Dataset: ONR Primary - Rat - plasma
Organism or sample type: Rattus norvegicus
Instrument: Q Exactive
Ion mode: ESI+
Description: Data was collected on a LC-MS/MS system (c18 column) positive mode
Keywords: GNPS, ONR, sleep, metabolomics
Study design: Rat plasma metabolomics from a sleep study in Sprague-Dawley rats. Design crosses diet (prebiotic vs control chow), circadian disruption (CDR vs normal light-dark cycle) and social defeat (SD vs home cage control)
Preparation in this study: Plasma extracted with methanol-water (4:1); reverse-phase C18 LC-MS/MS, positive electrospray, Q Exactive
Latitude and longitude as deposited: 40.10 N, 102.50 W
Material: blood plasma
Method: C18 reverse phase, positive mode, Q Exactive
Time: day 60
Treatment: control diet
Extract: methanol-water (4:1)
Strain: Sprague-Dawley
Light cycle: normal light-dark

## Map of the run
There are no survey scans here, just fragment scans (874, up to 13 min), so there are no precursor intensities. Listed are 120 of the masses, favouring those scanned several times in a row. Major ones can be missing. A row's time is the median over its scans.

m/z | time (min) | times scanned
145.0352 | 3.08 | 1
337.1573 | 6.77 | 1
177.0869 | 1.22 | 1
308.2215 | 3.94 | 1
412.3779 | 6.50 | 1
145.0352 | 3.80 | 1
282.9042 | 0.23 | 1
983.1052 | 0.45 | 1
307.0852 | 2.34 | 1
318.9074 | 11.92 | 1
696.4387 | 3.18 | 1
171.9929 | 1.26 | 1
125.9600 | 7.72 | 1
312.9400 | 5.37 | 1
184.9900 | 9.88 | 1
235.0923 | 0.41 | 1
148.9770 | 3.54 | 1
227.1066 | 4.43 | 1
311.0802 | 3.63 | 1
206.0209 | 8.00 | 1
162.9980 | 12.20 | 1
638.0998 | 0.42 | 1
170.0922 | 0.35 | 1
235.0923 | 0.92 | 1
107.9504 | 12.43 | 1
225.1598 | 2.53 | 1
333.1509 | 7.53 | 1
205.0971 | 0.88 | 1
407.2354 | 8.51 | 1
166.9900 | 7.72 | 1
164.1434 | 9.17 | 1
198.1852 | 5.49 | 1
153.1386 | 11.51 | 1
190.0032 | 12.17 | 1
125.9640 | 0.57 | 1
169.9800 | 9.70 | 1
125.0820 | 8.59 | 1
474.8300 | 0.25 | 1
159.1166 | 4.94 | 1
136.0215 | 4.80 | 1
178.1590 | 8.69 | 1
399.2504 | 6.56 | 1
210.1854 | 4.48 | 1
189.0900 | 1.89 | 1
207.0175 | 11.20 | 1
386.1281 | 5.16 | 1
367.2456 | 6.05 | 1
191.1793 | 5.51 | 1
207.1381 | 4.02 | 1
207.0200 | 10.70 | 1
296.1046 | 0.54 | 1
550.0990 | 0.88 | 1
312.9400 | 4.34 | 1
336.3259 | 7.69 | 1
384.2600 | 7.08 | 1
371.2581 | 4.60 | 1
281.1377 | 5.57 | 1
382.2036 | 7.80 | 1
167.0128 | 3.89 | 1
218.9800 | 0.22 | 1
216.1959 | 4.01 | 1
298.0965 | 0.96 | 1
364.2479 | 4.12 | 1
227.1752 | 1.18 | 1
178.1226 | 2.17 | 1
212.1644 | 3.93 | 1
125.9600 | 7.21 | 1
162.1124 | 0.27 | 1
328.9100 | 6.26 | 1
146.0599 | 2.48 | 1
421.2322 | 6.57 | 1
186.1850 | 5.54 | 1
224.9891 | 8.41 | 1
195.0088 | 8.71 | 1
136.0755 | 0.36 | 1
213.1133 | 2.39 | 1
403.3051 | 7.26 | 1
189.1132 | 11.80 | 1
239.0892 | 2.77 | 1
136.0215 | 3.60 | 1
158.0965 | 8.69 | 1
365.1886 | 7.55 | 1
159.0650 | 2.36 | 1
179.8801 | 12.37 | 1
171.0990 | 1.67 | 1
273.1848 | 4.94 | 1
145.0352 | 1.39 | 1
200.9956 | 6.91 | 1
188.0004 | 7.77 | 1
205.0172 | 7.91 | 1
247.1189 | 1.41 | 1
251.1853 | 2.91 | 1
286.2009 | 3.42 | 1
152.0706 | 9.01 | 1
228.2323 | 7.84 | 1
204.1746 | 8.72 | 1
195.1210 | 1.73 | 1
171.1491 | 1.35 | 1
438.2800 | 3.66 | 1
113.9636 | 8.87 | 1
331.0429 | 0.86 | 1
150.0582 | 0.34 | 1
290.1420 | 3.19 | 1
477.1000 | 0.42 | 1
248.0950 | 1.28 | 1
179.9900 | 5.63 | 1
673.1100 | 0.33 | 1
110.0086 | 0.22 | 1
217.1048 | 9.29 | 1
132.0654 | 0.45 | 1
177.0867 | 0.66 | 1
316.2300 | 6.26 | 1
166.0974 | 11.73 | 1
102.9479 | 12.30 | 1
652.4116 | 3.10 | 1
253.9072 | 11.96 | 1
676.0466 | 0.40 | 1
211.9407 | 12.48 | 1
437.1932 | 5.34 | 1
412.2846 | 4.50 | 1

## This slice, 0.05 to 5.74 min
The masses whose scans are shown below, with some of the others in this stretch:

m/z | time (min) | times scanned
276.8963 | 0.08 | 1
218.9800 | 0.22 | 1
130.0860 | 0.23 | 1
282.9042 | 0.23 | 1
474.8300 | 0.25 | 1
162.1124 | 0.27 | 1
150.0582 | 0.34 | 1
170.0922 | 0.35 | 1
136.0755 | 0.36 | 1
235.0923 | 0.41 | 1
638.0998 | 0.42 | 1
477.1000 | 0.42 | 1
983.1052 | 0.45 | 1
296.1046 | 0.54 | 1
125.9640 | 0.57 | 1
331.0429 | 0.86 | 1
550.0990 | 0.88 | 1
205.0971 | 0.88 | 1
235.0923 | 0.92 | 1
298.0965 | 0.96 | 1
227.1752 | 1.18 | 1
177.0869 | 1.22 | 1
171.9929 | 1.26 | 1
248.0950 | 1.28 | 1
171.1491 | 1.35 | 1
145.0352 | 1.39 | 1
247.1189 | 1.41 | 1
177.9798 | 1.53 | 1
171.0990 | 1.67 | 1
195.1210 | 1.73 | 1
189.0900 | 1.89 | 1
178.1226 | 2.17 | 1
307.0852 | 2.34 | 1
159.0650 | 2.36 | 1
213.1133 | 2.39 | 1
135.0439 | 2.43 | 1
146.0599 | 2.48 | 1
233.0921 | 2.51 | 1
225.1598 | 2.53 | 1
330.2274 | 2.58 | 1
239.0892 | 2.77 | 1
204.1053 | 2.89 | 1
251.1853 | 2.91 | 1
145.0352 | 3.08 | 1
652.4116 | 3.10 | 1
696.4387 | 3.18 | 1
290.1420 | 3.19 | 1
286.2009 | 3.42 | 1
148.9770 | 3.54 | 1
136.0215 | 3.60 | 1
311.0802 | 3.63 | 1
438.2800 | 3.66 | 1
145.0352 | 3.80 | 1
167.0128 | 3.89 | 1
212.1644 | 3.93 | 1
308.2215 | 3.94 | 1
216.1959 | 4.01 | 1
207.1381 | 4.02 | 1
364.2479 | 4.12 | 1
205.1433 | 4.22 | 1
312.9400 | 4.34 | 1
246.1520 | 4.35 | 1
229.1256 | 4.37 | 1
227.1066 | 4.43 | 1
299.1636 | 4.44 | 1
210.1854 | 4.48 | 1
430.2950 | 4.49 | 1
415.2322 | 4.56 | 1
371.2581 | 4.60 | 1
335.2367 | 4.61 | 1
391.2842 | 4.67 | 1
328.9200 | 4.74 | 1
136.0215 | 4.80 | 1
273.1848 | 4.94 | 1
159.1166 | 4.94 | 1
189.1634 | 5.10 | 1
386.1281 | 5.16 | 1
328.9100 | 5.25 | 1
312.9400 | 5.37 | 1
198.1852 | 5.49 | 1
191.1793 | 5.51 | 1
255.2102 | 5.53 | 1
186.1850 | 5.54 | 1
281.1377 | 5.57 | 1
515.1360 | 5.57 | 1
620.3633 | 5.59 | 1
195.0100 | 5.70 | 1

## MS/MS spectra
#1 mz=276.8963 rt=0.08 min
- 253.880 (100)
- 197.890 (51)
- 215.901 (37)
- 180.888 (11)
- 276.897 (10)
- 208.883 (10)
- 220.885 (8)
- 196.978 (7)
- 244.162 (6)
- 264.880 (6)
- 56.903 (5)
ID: Likely inorganic or metal-containing ion. Estimated probability 0.80.

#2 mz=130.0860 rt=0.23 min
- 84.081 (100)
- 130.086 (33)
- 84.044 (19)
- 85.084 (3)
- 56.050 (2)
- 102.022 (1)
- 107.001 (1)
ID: Ion formula C6H12NO2+; adduct and structure open. Estimated probability 1.00. Class: Carboxylic acids and derivatives.
Peak assignments: 84.044 = C4H6NO+ (C2H6O lost); 84.081 = C5H10N+ (CH2O2 lost); 130.086 = precursor

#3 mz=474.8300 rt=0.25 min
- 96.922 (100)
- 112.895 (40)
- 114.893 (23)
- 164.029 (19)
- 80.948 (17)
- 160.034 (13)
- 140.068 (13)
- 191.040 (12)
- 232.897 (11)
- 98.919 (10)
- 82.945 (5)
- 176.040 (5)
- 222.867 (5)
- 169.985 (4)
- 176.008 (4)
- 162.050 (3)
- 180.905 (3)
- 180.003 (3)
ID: Likely inorganic or metal-containing ion. Estimated probability 0.80.

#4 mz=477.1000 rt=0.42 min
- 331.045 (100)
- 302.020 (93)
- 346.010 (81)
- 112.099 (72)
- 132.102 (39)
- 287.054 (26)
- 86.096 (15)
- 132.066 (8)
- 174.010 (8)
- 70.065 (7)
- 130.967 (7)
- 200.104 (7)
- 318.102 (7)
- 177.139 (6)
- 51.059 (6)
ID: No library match. Tentative formulas, best first: C18H25N2O9S2+, score 0.10.

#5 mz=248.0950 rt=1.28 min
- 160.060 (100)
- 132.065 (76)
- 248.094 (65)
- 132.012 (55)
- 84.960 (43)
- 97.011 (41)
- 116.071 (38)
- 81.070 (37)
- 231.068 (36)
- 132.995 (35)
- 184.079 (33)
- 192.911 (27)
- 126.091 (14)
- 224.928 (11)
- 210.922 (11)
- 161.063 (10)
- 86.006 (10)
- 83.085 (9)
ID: C10H18NO4S+; most likely C10H17NO4S as [M+H]+. No structure assigned. Estimated probability 0.84. Class: Carboxylic acids and derivatives.
Peak assignments: 81.070 = C6H9+; 83.085 = C6H11+; 86.006 = C3H4NS+; 97.011 = C5H5S+; 116.071 = C5H10NO2+; 126.091 = C7H12NO+; 132.012 = C4H6NO2S+; 132.065 = C5H10NO3+; 132.995 = C4H5O3S+; 160.060 = C6H10NO4+ (C4H8S lost); 184.079 = C9H14NOS+ (CH2O2 + H2O lost); 231.068 = C10H15O4S+ (NH3 lost); 248.094 = precursor
Candidates for C10H17NO4S [M+H]+, with the chance of each: 45% 2-(5-carboxypentyl)-1,3-thiazolidine-4-carboxylic acid, O=C(O)CCCCCC1NC(C(=O)O)CS1; 4% CCCCC(C(=O)O)C1NC(C(=O)O)CS1 (in silico); 51% not listed

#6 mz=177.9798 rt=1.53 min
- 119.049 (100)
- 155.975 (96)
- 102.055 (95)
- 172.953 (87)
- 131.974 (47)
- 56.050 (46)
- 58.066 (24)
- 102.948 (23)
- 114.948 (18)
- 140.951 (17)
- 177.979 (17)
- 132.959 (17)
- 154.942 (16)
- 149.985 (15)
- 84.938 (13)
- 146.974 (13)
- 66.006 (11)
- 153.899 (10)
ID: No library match. No confident formula. Precursor loses CO to 149.985, CH3NO to 132.959, CH2O2 to 131.974, C2H5NO2 to 102.948.

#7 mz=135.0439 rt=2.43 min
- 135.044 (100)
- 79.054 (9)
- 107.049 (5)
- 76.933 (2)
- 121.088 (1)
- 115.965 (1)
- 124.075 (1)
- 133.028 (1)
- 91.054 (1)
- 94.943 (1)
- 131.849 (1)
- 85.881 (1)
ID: Ion formula C8H7O2+; adduct and structure open. Estimated probability 1.00.
Peak assignments: 79.054 = C6H7+ (C2O2 lost); 91.054 = C7H7+ (CO2 lost); 107.049 = C7H7O+ (CO lost); 135.044 = precursor
Candidates, with the chance of each: 23% Phthalide, O=C1OCc2ccccc21 as [M+H]+; 13% Phthalaldehyde, O=Cc1ccccc1C=O as [M+H]+; 7% Isophthalaldehyde, O=Cc1cccc(C=O)c1 as [M+H]+; 6% 2-(hydroxymethyl)benzoic acid, O=C(O)c1ccccc1CO as [M+H-H2O]+; 51% not listed

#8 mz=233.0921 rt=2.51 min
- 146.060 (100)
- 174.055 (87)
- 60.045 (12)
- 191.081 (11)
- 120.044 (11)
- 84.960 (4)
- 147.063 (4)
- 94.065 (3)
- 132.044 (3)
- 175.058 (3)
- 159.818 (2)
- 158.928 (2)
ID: C12H13N2O3+; most likely C12H12N2O3 as [M+H]+. No structure assigned. Estimated probability 0.82.
Peak assignments: 60.045 = C2H6NO+; 120.044 = C7H6NO+; 146.060 = C9H8NO+ (C3H5NO2 lost); 174.055 = C10H8NO2+ (C2H5NO lost); 191.081 = C10H11N2O2+ (C2H2O lost)
Candidates, with the chance of each: 16% CC(=O)NC1CC(=O)c2ccccc2NC1=O as [M+H]+ (in silico); 5% CC(=O)NC(=O)Cc1c[nH]c2ccc(O)cc12 as [M+H]+ (in silico); 4% 2-acetamido-4-(2-aminophenyl)-4-oxobutanoic acid, CC(=O)NC(CC(=O)c1ccccc1N)C(=O)O as [M+H-H2O]+; 75% not listed

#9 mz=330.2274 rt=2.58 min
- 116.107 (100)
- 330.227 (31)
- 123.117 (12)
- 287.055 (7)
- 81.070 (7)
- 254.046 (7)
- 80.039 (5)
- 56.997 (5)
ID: C17H32NO5+; most likely C17H31NO5 as [M+H]+. No structure assigned. Estimated probability 0.93. Class: Fatty Acyls.
Peak assignments: 56.997 = C2HO2+; 81.070 = C6H9+; 116.107 = C6H14NO+; 123.117 = C9H15+; 330.227 = precursor
Candidates for C17H31NO5 [M+H]+, with the chance of each: 9% COCCN1C(C)(C)CC(OC(=O)CCCC(=O)O)CC1(C)C (in silico); 6% COCCN1C(C)(C)CC(OC(=O)CCC(=O)OC)CC1(C)C (in silico); 85% not listed

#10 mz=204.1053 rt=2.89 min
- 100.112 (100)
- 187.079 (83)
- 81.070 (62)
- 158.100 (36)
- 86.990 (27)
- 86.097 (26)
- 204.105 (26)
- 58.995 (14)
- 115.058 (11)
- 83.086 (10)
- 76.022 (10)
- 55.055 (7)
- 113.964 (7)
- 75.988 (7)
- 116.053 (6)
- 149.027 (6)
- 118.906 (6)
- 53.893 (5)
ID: C9H18NO2S+; most likely C9H17NO2S as [M+H]+. No structure assigned. Estimated probability 0.96. Class: Carboxylic acids and derivatives.
Peak assignments: 55.055 = C4H7+; 58.995 = C2H3S+; 76.022 = C2H6NS+; 81.070 = C6H9+; 83.086 = C6H11+; 86.097 = C5H12N+; 86.990 = C3H3OS+; 100.112 = C6H14N+; 115.058 = C6H11S+ (C3H7NO2 lost); 116.053 = C5H10NS+ (C4H8O2 lost); 158.100 = C8H16NS+ (CH2O2 lost); 187.079 = C9H15O2S+ (NH3 lost); 204.105 = precursor
Candidates for C9H17NO2S [M+H]+, with the chance of each: 27% 2-pentyl-1,3-thiazolidine-4-carboxylic acid, CCCCCC1NC(C(=O)O)CS1; 12% 2-pentan-2-yl-1,3-thiazolidine-4-carboxylic acid, CCCC(C)C1NC(C(=O)O)CS1; 4% CC(C)CCC1NC(C(=O)O)CS1 (in silico); 3% CCC(C)CC1NC(C(=O)O)CS1 (in silico); 54% not listed

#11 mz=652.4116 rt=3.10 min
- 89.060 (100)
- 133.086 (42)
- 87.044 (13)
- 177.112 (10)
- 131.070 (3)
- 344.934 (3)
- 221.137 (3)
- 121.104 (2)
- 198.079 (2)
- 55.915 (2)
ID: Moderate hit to HO-PEG14-OH, OCCOCCOCCOCCOCCOCCOCCOCCOCCOCCOCCOCCOCCOCCO; C28H58O15 as [M+NH4]+. The formula is firmer than the structure.
Peak assignments: 87.044 = C4H7O2+; 89.060 = C4H9O2+; 131.070 = C6H11O3+; 133.086 = C6H13O3+; 177.112 = C8H17O4+; 221.137 = C10H21O5+

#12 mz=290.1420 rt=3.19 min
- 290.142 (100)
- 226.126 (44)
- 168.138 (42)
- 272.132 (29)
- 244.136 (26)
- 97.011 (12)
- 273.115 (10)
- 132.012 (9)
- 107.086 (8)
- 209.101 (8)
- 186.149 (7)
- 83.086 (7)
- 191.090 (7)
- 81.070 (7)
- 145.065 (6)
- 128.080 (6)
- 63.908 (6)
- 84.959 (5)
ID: C13H24NO4S+; most likely C13H23NO4S as [M+H]+. No structure assigned. Estimated probability 0.94. Class: Carboxylic acids and derivatives.
Peak assignments: 81.070 = C6H9+; 83.086 = C6H11+; 97.011 = C5H5S+; 107.086 = C8H11+; 132.012 = C4H6NO2S+; 145.065 = C10H9O+; 168.138 = C10H18NO+; 186.149 = C10H20NO2+; 191.090 = C12H15S+; 226.126 = C12H20NOS+ (CH2O2 + H2O lost); 244.136 = C12H22NO2S+ (CH2O2 lost); 272.132 = C13H22NO3S+ (H2O lost); 273.115 = C13H21O4S+ (NH3 lost); 290.142 = precursor
Candidates for C13H23NO4S [M+H]+, with the chance of each: 18% O=C(O)CCCCCCCCC1NC(C(=O)O)CS1 (in silico); 82% not listed

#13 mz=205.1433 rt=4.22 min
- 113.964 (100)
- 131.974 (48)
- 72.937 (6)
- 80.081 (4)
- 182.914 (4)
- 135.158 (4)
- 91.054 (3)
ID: Likely inorganic or metal-containing ion. Estimated probability 0.80.

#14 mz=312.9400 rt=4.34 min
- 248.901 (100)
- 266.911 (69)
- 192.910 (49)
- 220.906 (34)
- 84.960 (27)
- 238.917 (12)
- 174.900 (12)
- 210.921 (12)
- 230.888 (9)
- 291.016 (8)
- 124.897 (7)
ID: Likely inorganic or metal-containing ion. Estimated probability 0.80.

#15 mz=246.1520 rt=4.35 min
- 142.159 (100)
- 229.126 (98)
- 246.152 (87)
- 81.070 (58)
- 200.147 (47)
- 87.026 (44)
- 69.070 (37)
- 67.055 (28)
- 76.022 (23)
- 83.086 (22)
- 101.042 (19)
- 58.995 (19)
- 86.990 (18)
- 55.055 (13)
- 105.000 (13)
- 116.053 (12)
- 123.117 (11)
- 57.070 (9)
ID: Likely 2-octyl-1,3-thiazolidine-4-carboxylic acid, CCCCCCCCC1NC(C(=O)O)CS1 (C12H23NO2S, [M+H]+). Estimated probability 0.70. Class: Carboxylic acids and derivatives.
Peak assignments: 55.055 = C4H7+; 57.070 = C4H9+ (*CCCC); 58.995 = C2H3S+; 67.055 = C5H7+; 69.070 = C5H9+; 76.022 = C2H6NS+; 81.070 = C6H9+; 83.086 = C6H11+; 86.990 = C3H3OS+; 87.026 = C4H7S+; 101.042 = C5H9S+; 105.000 = C3H5O2S+; 116.053 = C5H10NS+; 123.117 = C9H15+; 142.159 = C9H20N+; 200.147 = C11H22NS+ (CH2O2 lost); 229.126 = C12H21O2S+ (NH3 lost); 246.152 = precursor
Candidates for C12H23NO2S [M+H]+, with the chance of each: 70% 2-octyl-1,3-thiazolidine-4-carboxylic acid, CCCCCCCCC1NC(C(=O)O)CS1; 30% not listed

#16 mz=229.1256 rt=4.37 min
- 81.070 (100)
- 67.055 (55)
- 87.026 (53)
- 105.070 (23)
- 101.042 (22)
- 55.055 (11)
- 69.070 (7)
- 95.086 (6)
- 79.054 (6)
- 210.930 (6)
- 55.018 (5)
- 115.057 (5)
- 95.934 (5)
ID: Appears at about the same time as scan 15, and together they fit one molecule, C12H23NO2S, as [M+H]+ there and [M+H-NH3]+ here. The ion is then C12H21O2S+.
Peak assignments: 55.018 = C3H3O+; 55.055 = C4H7+; 67.055 = C5H7+; 69.070 = C5H9+; 79.054 = C6H7+; 81.070 = C6H9+; 87.026 = C4H7S+; 95.086 = C7H11+; 101.042 = C5H9S+; 105.070 = C8H9+; 115.057 = C6H11S+

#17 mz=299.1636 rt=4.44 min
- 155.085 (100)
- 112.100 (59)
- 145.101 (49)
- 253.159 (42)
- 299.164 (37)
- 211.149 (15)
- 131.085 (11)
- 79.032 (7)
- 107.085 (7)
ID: Ion formula C19H23O3+; adduct and structure open. Estimated probability 1.00.
Peak assignments: 107.085 = C8H11+; 131.085 = C10H11+; 145.101 = C11H13+; 155.085 = C12H11+; 211.149 = C16H19+ (C3H4O3 lost); 253.159 = C18H21O+ (CH2O2 lost); 299.164 = precursor
Candidates, with the chance of each: 17% CC(=O)c1ccc2c(c1)C1C(=O)OCC3(C)CCCC2(C)C13 as [M+H]+; 9% CC(=O)c1ccc2c(c1)C(O)CC1C(C)(C(=O)O)CCCC21C as [M+H-H2O]+; 4% CC(C)c1ccc2c(c1)C(=O)CC1C3(C)CCCC21OC3=O as [M+H]+; 70% not listed

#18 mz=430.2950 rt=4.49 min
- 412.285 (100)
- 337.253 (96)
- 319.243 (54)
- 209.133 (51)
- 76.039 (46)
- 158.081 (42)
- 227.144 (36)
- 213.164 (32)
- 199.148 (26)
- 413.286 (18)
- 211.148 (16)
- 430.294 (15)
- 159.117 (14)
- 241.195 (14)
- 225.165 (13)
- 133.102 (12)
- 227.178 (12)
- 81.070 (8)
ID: Level 2: glycocholic acid | C26H43NO6 | [M+H-2H2O]+ | CC(CCC(=O)NCC(=O)O)C1CCC2C3C(O)CC4CC(O)CCC4(C)C3CC(O)C12C. Belongs to Steroids and steroid derivatives.
Peak assignments: 76.039 = C2H6NO2+; 81.070 = C6H9+; 133.102 = C10H13+; 158.081 = C7H12NO3+ (*C(C)CCC(=O)NCC(=O)O); 159.117 = C12H15+; 199.148 = C15H19+; 209.133 = C16H17+; 211.148 = C16H19+; 213.164 = C16H21+; 225.165 = C17H21+; 227.144 = C16H19O+; 241.195 = C18H25+; 319.243 = C24H31+; 337.253 = C24H33O+ (C2H7NO3 lost); 412.285 = C26H38NO3+ (H2O lost); 430.294 = precursor

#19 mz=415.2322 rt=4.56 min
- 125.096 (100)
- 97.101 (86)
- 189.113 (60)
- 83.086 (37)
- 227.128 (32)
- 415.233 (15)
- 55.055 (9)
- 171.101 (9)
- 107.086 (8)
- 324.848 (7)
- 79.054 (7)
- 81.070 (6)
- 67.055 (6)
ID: Ion formula C21H35O8+; adduct and structure open. Estimated probability 0.94.
Peak assignments: 55.055 = C4H7+; 67.055 = C5H7+; 79.054 = C6H7+; 81.070 = C6H9+; 83.086 = C6H11+; 97.101 = C7H13+; 107.086 = C8H11+; 125.096 = C8H13O+; 171.101 = C9H15O3+; 189.113 = C9H17O4+; 227.128 = C12H19O4+; 415.233 = precursor

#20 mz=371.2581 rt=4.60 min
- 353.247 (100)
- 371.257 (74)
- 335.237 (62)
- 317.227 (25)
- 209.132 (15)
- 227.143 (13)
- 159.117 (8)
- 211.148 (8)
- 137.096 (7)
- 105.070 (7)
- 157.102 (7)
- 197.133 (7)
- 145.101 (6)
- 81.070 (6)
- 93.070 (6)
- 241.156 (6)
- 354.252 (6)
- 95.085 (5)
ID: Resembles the [M+H-H2O]+ spectrum of 12-Ketolithocholic acid (CC(CCC(=O)O)C1CCC2C3CCC4CC(O)CCC4(C)C3CC(=O)C12C, m/z 373.2737); the precursor differs by -H2. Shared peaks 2, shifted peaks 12. That gives C24H35O3+. Treat the relationship as a lead only.
Peak assignments: 81.070 = C6H9+; 93.070 = C7H9+; 95.085 = C7H11+; 105.070 = C8H9+; 145.101 = C11H13+; 157.102 = C12H13+; 159.117 = C12H15+; 197.133 = C15H17+; 209.132 = C16H17+; 211.148 = C16H19+; 227.143 = C16H19O+; 317.227 = C24H29+ (3 H2O lost); 335.237 = C24H31O+ (2 H2O lost); 353.247 = C24H33O2+ (H2O lost); 371.257 = precursor

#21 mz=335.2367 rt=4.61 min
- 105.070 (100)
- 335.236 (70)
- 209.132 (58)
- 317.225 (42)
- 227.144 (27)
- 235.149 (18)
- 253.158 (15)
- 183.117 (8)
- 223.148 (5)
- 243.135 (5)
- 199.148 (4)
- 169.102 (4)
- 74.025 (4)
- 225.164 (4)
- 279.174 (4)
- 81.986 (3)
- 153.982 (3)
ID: Tentative composition C24H31O+. Possibly formed in the source. Estimated probability 0.71.
Peak assignments: 105.070 = C8H9+; 169.102 = C13H13+; 183.117 = C14H15+; 199.148 = C15H19+; 209.132 = C16H17+; 223.148 = C17H19+; 225.164 = C17H21+; 235.149 = C18H19+; 253.158 = C18H21O+ (C6H10 lost); 279.174 = C20H23O+ (C4H8 lost); 317.225 = C24H29+ (H2O lost); 335.236 = precursor

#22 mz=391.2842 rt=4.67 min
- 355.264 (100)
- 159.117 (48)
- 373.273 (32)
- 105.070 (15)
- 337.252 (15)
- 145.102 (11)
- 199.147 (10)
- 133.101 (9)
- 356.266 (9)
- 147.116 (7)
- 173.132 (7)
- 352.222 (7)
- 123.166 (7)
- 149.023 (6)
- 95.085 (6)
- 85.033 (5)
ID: Ion formula C24H39O4+; adduct and structure open. Estimated probability 1.00. Class: Steroids and steroid derivatives.
Peak assignments: 95.085 = C7H11+; 105.070 = C8H9+; 133.101 = C10H13+; 145.102 = C11H13+; 147.116 = C11H15+; 149.023 = C8H5O3+; 159.117 = C12H15+; 173.132 = C13H17+; 199.147 = C15H19+; 337.252 = C24H33O+ (3 H2O lost); 355.264 = C24H35O2+ (2 H2O lost); 373.273 = C24H37O3+ (H2O lost)

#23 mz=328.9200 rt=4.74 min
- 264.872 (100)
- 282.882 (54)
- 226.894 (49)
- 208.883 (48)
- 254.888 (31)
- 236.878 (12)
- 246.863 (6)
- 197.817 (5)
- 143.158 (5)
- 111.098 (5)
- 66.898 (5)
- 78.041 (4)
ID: Likely inorganic or metal-containing ion. Estimated probability 0.80.

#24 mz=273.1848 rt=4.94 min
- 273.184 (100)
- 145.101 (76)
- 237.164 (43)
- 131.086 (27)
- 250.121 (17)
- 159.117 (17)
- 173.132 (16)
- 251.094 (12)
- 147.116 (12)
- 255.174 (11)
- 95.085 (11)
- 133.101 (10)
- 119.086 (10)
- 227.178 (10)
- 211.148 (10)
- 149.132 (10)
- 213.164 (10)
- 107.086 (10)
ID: Ion formula C18H25O2+; adduct and structure open. Estimated probability 0.97.
Peak assignments: 95.085 = C7H11+; 107.086 = C8H11+; 119.086 = C9H11+; 131.086 = C10H11+; 133.101 = C10H13+; 145.101 = C11H13+; 147.116 = C11H15+; 149.132 = C11H17+; 159.117 = C12H15+; 173.132 = C13H17+; 211.148 = C16H19+ (C2H6O2 lost); 213.164 = C16H21+ (C2H4O2 lost); 227.178 = C17H23+ (CH2O2 lost); 237.164 = C18H21+ (2 H2O lost); 255.174 = C18H23O+ (H2O lost); 273.184 = precursor

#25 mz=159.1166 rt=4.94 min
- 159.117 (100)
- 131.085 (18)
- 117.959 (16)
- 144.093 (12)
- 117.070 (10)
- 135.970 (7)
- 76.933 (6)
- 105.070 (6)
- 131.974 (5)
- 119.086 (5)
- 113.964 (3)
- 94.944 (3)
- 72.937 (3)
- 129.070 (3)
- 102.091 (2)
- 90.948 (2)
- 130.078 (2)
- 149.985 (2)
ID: Ion formula C12H15+; adduct and structure open. Estimated probability 1.00.
Peak assignments: 105.070 = C8H9+ (C4H6 lost); 117.070 = C9H9+ (C3H6 lost); 119.086 = C9H11+ (C3H4 lost); 129.070 = C10H9+ (C2H6 lost); 130.078 = C10H10+•; 131.085 = C10H11+ (C2H4 lost); 144.093 = C11H12+•; 159.117 = precursor

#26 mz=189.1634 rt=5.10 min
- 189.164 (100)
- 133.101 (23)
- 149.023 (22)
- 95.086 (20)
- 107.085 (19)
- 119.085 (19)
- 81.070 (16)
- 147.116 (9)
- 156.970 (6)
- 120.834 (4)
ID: Ion formula C14H21+; adduct and structure open. Estimated probability 1.00.
Peak assignments: 81.070 = C6H9+; 95.086 = C7H11+ (C7H10 lost); 107.085 = C8H11+ (C6H10 lost); 119.085 = C9H11+ (C5H10 lost); 133.101 = C10H13+ (C4H8 lost); 147.116 = C11H15+ (C3H6 lost); 189.164 = precursor

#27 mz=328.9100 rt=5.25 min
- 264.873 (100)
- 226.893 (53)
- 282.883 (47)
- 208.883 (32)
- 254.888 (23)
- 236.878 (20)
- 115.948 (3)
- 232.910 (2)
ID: Likely inorganic or metal-containing ion. Estimated probability 0.80.

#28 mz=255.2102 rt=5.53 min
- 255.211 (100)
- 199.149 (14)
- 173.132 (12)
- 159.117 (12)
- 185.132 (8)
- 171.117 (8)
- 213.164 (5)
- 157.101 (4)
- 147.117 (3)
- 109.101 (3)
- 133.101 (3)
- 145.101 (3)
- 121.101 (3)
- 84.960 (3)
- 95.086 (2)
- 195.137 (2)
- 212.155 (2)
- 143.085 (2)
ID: Ion formula C19H27+; adduct and structure open. Estimated probability 1.00.
Peak assignments: 95.086 = C7H11+; 109.101 = C8H13+; 121.101 = C9H13+; 133.101 = C10H13+; 143.085 = C11H11+; 145.101 = C11H13+; 147.117 = C11H15+; 157.101 = C12H13+ (C7H14 lost); 159.117 = C12H15+ (C7H12 lost); 171.117 = C13H15+ (C6H12 lost); 173.132 = C13H17+ (C6H10 lost); 185.132 = C14H17+ (C5H10 lost); 199.149 = C15H19+ (C4H8 lost); 212.155 = C16H20+•; 213.164 = C16H21+ (C3H6 lost); 255.211 = precursor

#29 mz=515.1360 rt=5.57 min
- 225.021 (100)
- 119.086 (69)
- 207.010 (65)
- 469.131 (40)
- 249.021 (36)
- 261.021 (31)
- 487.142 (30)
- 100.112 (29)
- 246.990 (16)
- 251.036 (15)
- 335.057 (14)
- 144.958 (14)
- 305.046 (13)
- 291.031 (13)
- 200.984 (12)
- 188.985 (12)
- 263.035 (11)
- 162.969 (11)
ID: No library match. Tentative formulas, best first: C18H31N2O11S2+, score 0.62. The first would be C18H30N2O11S2 as [M+H]+. Under C18H31N2O11S2+: peaks explained: 487.142 C17H31N2O10S2+, 469.131 C17H29N2O9S2+, 305.046 C7H17N2O7S2+, 291.031 C6H15N2O7S2+, 263.035 C4H11N2O11+, 251.036 C3H11N2O11+, 246.990 C8H7O7S+, 200.984 C7H5O5S+, 188.985 C6H5O5S+, 162.969 C4H3O5S+, 144.958 C4HO4S+, 119.086 C9H11+, 100.112 C6H14N+. Precursor loses CO to 487.142, CH2O2 to 469.131.

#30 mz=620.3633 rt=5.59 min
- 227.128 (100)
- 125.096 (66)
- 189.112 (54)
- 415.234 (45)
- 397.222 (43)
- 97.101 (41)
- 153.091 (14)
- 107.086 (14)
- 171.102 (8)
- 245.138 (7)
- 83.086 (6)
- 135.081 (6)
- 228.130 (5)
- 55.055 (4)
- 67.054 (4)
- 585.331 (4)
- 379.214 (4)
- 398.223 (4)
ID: Tentative composition C30H54NO12+.
Peak assignments: 55.055 = C4H7+; 67.054 = C5H7+; 83.086 = C6H11+; 97.101 = C7H13+; 107.086 = C8H11+; 125.096 = C8H13O+; 135.081 = C9H11O+; 153.091 = C9H13O2+; 171.102 = C9H15O3+; 189.112 = C9H17O4+; 227.128 = C12H19O4+; 245.138 = C12H21O5+; 397.222 = C21H33O7+; 415.234 = C21H35O8+

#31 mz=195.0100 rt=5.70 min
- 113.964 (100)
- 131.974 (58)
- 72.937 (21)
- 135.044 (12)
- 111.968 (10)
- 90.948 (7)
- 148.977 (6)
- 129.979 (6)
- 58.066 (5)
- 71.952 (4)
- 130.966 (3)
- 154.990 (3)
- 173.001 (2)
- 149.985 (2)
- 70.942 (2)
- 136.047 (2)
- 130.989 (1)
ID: Likely inorganic or metal-containing ion. Estimated probability 0.80.

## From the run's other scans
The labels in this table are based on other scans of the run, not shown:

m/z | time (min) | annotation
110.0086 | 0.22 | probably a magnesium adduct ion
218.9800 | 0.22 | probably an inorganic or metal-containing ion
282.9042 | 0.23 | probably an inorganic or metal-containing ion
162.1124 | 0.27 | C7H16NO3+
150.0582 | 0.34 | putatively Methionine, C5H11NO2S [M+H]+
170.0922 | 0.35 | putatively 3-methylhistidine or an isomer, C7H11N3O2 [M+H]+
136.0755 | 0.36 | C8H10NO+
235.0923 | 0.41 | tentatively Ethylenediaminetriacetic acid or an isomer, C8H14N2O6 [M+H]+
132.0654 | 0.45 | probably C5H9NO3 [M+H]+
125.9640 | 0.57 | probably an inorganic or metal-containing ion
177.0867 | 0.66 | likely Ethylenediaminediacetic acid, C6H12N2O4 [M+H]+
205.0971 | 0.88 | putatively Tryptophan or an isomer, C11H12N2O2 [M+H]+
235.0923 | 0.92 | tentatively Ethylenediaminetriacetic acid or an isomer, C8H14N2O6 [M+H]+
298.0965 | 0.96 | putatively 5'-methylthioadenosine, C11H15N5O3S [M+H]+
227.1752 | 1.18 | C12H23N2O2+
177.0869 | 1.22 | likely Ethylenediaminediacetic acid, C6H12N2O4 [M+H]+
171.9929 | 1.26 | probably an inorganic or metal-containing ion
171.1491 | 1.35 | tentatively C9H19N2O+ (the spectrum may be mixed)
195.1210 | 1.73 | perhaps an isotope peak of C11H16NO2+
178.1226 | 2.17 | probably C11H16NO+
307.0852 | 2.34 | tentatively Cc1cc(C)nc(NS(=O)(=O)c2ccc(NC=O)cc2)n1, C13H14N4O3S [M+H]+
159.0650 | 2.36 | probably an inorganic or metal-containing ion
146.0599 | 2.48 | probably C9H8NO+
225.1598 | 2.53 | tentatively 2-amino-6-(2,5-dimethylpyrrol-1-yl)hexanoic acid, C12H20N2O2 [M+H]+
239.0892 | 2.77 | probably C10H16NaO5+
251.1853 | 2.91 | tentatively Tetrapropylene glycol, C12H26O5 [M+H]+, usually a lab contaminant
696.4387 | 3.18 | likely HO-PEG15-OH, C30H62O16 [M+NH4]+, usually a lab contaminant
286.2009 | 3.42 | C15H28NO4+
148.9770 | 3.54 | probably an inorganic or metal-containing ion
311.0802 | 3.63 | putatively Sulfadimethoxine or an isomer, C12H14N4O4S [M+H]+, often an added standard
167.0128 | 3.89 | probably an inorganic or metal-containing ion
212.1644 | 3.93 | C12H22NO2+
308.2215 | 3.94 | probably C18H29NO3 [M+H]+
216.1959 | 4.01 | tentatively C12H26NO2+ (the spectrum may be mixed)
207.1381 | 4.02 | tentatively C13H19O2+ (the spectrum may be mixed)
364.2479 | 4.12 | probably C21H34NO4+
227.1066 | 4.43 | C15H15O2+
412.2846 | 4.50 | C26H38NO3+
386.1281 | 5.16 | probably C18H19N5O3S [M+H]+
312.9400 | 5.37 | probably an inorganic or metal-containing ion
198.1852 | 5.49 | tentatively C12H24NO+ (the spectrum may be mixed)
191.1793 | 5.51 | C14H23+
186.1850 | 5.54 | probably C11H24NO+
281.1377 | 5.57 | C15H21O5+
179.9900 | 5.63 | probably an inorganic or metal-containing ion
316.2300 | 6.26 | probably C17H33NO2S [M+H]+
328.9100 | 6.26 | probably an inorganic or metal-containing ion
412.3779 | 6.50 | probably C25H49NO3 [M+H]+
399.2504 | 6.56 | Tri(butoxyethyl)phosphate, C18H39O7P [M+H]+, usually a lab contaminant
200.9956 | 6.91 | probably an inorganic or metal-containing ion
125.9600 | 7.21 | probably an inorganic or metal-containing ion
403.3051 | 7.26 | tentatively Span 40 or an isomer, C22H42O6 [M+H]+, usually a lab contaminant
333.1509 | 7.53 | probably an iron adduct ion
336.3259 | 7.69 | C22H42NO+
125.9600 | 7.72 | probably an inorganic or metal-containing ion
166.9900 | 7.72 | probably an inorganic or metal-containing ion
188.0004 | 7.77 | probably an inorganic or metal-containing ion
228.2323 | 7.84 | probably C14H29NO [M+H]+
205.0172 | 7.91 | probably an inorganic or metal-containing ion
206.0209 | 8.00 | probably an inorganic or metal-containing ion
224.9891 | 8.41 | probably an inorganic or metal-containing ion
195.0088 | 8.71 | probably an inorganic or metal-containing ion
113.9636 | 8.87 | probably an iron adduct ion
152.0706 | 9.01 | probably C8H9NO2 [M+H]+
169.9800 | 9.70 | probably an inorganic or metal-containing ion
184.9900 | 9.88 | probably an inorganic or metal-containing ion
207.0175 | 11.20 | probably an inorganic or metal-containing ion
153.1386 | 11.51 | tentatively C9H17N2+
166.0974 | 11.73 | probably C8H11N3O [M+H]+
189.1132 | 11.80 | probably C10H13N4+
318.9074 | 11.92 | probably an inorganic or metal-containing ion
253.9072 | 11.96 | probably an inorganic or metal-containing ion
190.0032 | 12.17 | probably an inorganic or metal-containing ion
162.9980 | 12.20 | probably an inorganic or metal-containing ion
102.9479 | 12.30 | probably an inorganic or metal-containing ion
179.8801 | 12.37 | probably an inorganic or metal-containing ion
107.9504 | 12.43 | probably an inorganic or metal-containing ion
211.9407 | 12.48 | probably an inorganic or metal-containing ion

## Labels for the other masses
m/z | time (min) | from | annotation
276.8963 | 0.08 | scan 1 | probably an inorganic or metal-containing ion
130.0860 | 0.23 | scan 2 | C6H12NO2+
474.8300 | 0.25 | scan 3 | probably an inorganic or metal-containing ion
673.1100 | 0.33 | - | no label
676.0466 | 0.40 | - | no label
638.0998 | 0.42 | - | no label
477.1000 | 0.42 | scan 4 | no label
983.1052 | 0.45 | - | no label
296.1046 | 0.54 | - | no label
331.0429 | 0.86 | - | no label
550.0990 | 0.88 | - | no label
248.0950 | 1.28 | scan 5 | probably C10H17NO4S [M+H]+
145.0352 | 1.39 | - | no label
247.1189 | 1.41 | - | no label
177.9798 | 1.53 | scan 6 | no label
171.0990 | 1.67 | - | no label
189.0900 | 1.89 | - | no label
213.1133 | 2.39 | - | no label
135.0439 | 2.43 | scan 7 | C8H7O2+
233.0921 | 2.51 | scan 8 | probably C12H12N2O3 [M+H]+
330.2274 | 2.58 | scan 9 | probably C17H31NO5 [M+H]+
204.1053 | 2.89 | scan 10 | probably C9H17NO2S [M+H]+
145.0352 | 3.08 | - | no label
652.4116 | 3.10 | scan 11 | tentatively HO-PEG14-OH or an isomer, C28H58O15 [M+NH4]+, usually a lab contaminant
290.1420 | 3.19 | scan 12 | probably C13H23NO4S [M+H]+
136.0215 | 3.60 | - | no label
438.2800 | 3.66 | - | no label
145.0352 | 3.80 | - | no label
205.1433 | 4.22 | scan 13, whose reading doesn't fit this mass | no label
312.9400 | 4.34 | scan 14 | probably an inorganic or metal-containing ion
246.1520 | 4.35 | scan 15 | likely 2-octyl-1,3-thiazolidine-4-carboxylic acid, C12H23NO2S [M+H]+
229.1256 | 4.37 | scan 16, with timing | probably [M+H-NH3]+ of the molecule that gives 246.1520 (likely 2-octyl-1,3-thiazolidine-4-carboxylic acid)
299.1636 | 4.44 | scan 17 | C19H23O3+
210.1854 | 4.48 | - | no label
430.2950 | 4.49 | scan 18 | putatively glycocholic acid, C26H43NO6 [M+H-2H2O]+
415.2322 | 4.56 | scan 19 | C21H35O8+
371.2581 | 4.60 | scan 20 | C24H35O3+
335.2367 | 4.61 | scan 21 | tentatively C24H31O+
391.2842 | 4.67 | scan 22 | C24H39O4+
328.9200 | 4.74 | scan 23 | probably an inorganic or metal-containing ion
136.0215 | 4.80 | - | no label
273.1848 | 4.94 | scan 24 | C18H25O2+
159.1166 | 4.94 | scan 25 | C12H15+
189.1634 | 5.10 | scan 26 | C14H21+
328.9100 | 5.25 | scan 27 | probably an inorganic or metal-containing ion
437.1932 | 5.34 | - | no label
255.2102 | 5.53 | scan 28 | C19H27+
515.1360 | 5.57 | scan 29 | no label
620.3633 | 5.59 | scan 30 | tentatively C30H54NO12+
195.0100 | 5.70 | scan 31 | probably an inorganic or metal-containing ion
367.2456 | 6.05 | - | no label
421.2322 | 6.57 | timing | probably [M+Na]+ of the molecule that gives 399.2504 (Tri(butoxyethyl)phosphate), usually a lab contaminant
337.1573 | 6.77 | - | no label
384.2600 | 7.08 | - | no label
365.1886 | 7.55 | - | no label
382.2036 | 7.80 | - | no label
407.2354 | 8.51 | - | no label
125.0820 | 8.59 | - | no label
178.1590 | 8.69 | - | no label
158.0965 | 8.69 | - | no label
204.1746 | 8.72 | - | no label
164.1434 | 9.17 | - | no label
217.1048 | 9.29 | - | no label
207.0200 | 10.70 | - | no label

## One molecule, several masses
- At 4.35 min, 2 masses probably come from one molecule, likely 2-octyl-1,3-thiazolidine-4-carboxylic acid (C12H23NO2S): 246.1520 [M+H]+ and 229.1256 [M+H-NH3]+.
- At 6.56 min, 2 masses probably come from one molecule, Tri(butoxyethyl)phosphate (C18H39O7P), usually a lab contaminant: 399.2504 [M+H]+ and 421.2322 [M+Na]+.